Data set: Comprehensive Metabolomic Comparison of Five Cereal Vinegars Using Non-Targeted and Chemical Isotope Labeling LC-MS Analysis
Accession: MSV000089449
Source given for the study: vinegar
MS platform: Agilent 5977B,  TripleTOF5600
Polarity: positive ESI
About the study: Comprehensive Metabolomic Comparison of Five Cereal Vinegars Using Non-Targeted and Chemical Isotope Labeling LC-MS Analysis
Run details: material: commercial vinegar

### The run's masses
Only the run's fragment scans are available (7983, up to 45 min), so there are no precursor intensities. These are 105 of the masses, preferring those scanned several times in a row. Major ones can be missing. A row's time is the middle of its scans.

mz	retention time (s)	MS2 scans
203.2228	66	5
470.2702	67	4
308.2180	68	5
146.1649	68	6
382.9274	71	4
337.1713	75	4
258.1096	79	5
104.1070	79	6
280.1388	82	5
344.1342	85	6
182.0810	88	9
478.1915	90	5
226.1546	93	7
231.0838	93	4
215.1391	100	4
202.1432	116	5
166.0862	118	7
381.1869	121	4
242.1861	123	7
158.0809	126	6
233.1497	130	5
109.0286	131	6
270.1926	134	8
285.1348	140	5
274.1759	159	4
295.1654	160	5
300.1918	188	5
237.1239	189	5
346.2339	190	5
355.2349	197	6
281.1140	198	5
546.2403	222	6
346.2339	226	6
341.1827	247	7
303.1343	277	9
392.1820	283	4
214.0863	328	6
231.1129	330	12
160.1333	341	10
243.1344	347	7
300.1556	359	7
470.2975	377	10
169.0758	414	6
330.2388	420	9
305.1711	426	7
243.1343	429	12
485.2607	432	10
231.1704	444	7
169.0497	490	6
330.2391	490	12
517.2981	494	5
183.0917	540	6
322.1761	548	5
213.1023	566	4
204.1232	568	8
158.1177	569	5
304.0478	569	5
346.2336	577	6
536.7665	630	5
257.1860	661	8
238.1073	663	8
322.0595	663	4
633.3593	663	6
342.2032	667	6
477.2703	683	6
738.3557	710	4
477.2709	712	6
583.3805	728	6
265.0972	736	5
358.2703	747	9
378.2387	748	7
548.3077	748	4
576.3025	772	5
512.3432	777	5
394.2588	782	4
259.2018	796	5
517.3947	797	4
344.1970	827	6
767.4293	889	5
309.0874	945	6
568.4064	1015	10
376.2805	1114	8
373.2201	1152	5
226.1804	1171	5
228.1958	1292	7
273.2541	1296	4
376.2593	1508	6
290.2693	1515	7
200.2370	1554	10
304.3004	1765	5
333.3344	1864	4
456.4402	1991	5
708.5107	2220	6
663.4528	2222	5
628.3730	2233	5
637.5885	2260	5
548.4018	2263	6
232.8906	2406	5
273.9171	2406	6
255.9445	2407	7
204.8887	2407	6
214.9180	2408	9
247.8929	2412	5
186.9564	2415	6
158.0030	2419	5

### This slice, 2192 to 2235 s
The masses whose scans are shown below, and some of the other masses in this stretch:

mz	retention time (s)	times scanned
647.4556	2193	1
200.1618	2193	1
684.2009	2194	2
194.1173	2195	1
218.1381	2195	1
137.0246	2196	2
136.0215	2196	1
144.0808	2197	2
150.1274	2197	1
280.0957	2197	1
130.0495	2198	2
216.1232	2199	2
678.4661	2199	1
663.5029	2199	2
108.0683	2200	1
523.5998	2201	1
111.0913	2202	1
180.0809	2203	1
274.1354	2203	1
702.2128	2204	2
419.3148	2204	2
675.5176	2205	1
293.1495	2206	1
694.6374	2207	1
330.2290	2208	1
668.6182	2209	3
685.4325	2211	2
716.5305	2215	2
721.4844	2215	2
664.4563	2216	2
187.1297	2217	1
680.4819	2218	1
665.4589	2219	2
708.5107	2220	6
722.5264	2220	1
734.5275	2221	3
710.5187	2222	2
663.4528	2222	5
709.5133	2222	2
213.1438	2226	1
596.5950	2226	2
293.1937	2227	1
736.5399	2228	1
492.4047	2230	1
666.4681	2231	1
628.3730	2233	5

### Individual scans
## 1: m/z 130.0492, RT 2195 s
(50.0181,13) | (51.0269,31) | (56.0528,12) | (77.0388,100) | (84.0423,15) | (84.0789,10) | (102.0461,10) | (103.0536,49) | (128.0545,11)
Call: The ion is C5H8NO3+. Much of the strong signal is not assigned to this ion.

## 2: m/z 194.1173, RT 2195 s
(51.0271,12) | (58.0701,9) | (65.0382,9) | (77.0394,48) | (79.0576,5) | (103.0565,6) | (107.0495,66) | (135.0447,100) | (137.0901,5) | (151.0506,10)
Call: The ion is C11H16NO2+.
Peaks:
  135.0447 C8H7O2+ (loss of C3H9N)
  107.0495 C7H7O+ (loss of C4H9NO)
  77.0394 C6H5+ (loss of C5H11NO2)
  65.0382 C5H5+ (loss of C6H11NO2)

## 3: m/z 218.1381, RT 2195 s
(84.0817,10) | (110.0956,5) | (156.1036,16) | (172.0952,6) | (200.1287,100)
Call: Best ion formula, uncertain: C10H20NO4+. The call may need more than this one scan.
Peaks:
  200.1287 C10H18NO3+ (loss of H2O)
  110.0956 C7H12N+ (loss of C3H8O4)
  84.0817 C5H10N+ (loss of C5H10O4)

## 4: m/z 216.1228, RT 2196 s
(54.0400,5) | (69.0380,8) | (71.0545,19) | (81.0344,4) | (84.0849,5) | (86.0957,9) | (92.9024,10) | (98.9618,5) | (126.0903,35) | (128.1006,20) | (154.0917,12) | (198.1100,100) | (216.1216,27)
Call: Best ion formula, uncertain: C10H18NO4+. A better scan would help confirm this.

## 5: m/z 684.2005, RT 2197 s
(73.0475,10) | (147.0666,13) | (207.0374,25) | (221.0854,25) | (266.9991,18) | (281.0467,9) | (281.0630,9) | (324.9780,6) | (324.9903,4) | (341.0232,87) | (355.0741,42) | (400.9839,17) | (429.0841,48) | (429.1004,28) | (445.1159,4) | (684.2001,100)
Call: Likely siloxane background ion.

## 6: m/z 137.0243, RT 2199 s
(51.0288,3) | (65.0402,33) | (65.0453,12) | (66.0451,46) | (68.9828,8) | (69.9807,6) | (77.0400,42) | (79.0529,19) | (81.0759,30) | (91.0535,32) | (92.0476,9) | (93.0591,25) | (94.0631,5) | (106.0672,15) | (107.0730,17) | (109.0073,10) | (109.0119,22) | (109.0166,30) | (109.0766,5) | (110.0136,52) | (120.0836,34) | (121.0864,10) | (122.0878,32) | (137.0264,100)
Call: Best ion formula, uncertain: C7H6NS+. The selected precursor is its M+1 isotope peak.

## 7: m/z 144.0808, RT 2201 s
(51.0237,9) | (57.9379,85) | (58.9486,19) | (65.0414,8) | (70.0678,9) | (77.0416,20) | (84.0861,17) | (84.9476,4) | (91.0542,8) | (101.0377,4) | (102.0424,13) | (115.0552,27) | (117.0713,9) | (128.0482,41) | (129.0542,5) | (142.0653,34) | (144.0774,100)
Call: Precursor loses HCN to 117.0713. By mass alone: 142.0653 C10H8N+, 115.0552 C9H7+, 91.0542 C7H7+, 51.0237 C4H3+.

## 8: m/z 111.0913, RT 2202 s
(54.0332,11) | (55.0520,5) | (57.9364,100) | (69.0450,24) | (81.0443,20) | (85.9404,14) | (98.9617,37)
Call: Best ion formula, uncertain: C6H11N2+. Much of the strong signal is not assigned to this ion.

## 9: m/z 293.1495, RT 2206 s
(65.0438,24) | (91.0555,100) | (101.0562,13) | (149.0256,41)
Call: Best ion formula, uncertain: C15H21N2O4+.
Peaks:
  91.0555 C7H7+

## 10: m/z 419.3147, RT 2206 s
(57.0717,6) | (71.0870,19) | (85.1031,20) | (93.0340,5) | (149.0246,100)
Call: Tentatively Diisononyl phthalate, CC(C)CCCCCCOC(=O)c1ccccc1C(=O)OCCCCCCC(C)C or a related isomer (C26H42O4, [M+H]+). Class: Benzene and substituted derivatives. A better scan would help confirm this.
Peaks:
  149.0246 C8H5O3+
  93.0340 C6H5O+

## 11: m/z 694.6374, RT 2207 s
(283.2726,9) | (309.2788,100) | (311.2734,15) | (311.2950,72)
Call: Tentatively CCCCCCCCC=CCCCCCCCC(=O)OCC[N+](C)(CCO)CCOC(=O)CCCCCCCCCCCCCCCCC or a related isomer (C43H84NO5, [M]+).
Peaks:
  311.2950 C20H39O2+
  311.2734 C23H35+
  309.2788 C20H37O2+
Ranked candidates for C43H84NO5 [M]+:
  0.29 CCCCCCCCC=CCCCCCCCC(=O)OCC[N+](C)(CCO)CCOC(=O)CCCCCCCCCCCCCCCCC
  0.71 none of these

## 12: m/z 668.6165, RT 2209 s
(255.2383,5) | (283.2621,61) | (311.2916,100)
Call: The ion is C41H82NO5+. A better scan would help confirm this.

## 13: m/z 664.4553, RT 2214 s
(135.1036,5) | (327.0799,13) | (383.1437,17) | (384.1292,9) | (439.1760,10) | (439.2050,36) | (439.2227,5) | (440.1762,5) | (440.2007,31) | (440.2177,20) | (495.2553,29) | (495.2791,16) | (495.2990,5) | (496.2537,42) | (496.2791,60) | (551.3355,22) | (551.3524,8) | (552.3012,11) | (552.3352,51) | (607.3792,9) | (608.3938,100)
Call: The ion is C42H64O4P+. The selected precursor is its M+1 isotope peak.

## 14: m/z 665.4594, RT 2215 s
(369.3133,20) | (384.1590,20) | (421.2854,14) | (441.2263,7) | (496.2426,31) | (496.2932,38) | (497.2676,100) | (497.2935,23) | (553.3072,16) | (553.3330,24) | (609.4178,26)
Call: Best ion formula, uncertain: C42H64O4P+. The selected precursor is its M+2 isotope peak.

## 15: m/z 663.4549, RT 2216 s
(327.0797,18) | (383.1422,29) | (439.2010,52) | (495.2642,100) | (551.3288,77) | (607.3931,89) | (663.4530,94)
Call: [M+H]+, C42H63O4P, CC(C)(C)c1ccc(OP(=O)(Oc2ccc(C(C)(C)C)cc2C(C)(C)C)Oc2ccc(C(C)(C)C)cc2C(C)(C)C)c(C(C)(C)C)c1, Tris(2,4-di-tert-butylphenyl)phosphate [level 2]. Belongs to Organic acids and derivatives > Organic phosphoric acids and derivatives.
Peaks:
  663.4530 C42H64O4P+ precursor
  607.3931 C38H56O4P+ (loss of C4H8)
  551.3288 C34H48O4P+ (loss of C8H16)
  495.2642 C30H40O4P+ (loss of C12H24)
  439.2010 C26H32O4P+
  383.1422 C22H24O4P+

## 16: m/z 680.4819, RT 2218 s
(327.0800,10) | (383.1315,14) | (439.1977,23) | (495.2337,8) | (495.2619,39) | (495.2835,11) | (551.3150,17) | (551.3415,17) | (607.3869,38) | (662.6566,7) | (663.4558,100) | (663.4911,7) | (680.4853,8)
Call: Appears at about the same time as scan 15, and the two masses fit one molecule, C42H63O4P, as [M+H]+ there and [M+NH4]+ here. The ion is then C42H67NO4P+.

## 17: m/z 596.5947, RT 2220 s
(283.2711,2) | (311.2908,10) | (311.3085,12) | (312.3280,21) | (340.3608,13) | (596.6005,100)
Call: The ion is C38H78NO3+.

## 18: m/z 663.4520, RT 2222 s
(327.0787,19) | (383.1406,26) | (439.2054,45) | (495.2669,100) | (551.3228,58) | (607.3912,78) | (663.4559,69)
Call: [M+H]+, C42H63O4P, CC(C)(C)c1ccc(OP(=O)(Oc2ccc(C(C)(C)C)cc2C(C)(C)C)Oc2ccc(C(C)(C)C)cc2C(C)(C)C)c(C(C)(C)C)c1, Tris(2,4-di-tert-butylphenyl)phosphate [level 2] Stereochemistry is not determined. Class: Organic phosphoric acids and derivatives.
Peaks:
  663.4559 C42H64O4P+ precursor
  607.3912 C38H56O4P+ (loss of C4H8)
  495.2669 C30H40O4P+ (loss of C12H24)
  439.2054 C26H32O4P+
  383.1406 C22H24O4P+

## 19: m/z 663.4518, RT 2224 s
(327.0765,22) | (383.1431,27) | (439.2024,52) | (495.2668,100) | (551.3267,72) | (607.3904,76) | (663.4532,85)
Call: Level 2: Tris(2,4-di-tert-butylphenyl)phosphate | C42H63O4P | [M+H]+ | CC(C)(C)c1ccc(OP(=O)(Oc2ccc(C(C)(C)C)cc2C(C)(C)C)Oc2ccc(C(C)(C)C)cc2C(C)(C)C)c(C(C)(C)C)c1. Class: Organic acids and derivatives / Organic phosphoric acids and derivatives.
Peaks:
  663.4532 C42H64O4P+ precursor
  607.3904 C38H56O4P+ (loss of C4H8)
  551.3267 C34H48O4P+ (loss of C8H16)
  495.2668 C30H40O4P+ (loss of C12H24)
  439.2024 C26H32O4P+
  383.1431 C22H24O4P+

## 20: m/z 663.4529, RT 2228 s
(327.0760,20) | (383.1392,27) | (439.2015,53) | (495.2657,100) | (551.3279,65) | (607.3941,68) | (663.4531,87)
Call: Neutral formula C42H63O4P ([M+H]+); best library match Tris(2,4-di-tert-butylphenyl)phosphate, SMILES c1(C(C)(C)C)ccc(OP(=O)(Oc2ccc(C(C)(C)C)cc2C(C)(C)C)Oc2ccc(C(C)(C)C)cc2C(C)(C)C)c(C(C)(C)C)c1. Belongs to Organic acids and derivatives / Organic phosphoric acids and derivatives.
Peaks:
  663.4531 C42H64O4P+ precursor
  607.3941 C38H56O4P+ (loss of C4H8)
  551.3279 C34H48O4P+ (loss of C8H16)
  495.2657 C30H40O4P+ (loss of C12H24)
  439.2015 C26H32O4P+
  383.1392 C22H24O4P+

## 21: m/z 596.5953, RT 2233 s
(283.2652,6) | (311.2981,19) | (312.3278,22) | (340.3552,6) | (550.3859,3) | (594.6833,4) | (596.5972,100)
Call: The ion is C38H78NO3+. A better scan would help confirm this.

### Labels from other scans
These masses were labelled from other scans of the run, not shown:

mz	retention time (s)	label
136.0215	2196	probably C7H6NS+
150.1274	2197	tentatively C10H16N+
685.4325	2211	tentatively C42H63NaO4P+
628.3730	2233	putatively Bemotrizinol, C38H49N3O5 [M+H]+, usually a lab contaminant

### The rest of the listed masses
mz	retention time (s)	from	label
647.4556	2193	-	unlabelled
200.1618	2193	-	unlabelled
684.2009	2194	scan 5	probably a siloxane background ion
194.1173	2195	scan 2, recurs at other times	C11H16NO2+ (perhaps background, or a peak's tail)
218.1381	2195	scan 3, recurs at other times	tentatively C10H20NO4+ (perhaps background, or a peak's tail)
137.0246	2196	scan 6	perhaps an isotope peak of C7H6NS+
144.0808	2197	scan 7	unlabelled
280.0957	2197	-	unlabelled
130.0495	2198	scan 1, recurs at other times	probably C5H8NO3+ (the spectrum may be mixed) (perhaps background, or a peak's tail)
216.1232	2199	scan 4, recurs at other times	tentatively C10H18NO4+ (perhaps background, or a peak's tail)
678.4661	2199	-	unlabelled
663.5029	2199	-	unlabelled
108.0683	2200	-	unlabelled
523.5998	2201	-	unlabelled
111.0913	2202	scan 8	tentatively C6H11N2+ (the spectrum may be mixed)
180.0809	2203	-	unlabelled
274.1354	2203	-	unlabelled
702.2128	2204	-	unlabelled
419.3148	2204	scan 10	tentatively Diisononyl phthalate or an isomer, C26H42O4 [M+H]+, usually a lab contaminant
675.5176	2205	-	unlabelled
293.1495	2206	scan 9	tentatively C15H21N2O4+
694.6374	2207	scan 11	tentatively CCCCCCCCC=CCCCCCCCC(=O)OCC[N+](C)(CCO)CCOC(=O)CCCCCCCCCCCCCCCCC or an isomer, C43H84NO5 [M]+
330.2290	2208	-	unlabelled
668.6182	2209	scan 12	probably C41H82NO5+
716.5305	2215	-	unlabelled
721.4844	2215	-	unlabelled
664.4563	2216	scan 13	perhaps an isotope peak of C42H64O4P+
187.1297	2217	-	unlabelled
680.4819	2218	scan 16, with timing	probably [M+NH4]+ of the molecule that gives 663.4528 (putatively Tris(2,4-di-tert-butylphenyl)phosphate), usually a lab contaminant
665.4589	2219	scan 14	perhaps an isotope peak of C42H64O4P+
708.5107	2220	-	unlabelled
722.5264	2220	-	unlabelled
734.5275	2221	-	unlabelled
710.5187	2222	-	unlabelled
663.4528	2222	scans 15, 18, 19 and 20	putatively Tris(2,4-di-tert-butylphenyl)phosphate, C42H63O4P [M+H]+, usually a lab contaminant
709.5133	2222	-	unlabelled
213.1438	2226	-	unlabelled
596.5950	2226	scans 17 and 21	probably C38H78NO3+
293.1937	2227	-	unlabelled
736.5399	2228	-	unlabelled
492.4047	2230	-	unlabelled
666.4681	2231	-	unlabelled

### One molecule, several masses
- At 2222 s, 2 masses probably come from one molecule, putatively Tris(2,4-di-tert-butylphenyl)phosphate (C42H63O4P), usually a lab contaminant: 663.4528 [M+H]+ and 680.4819 [M+NH4]+.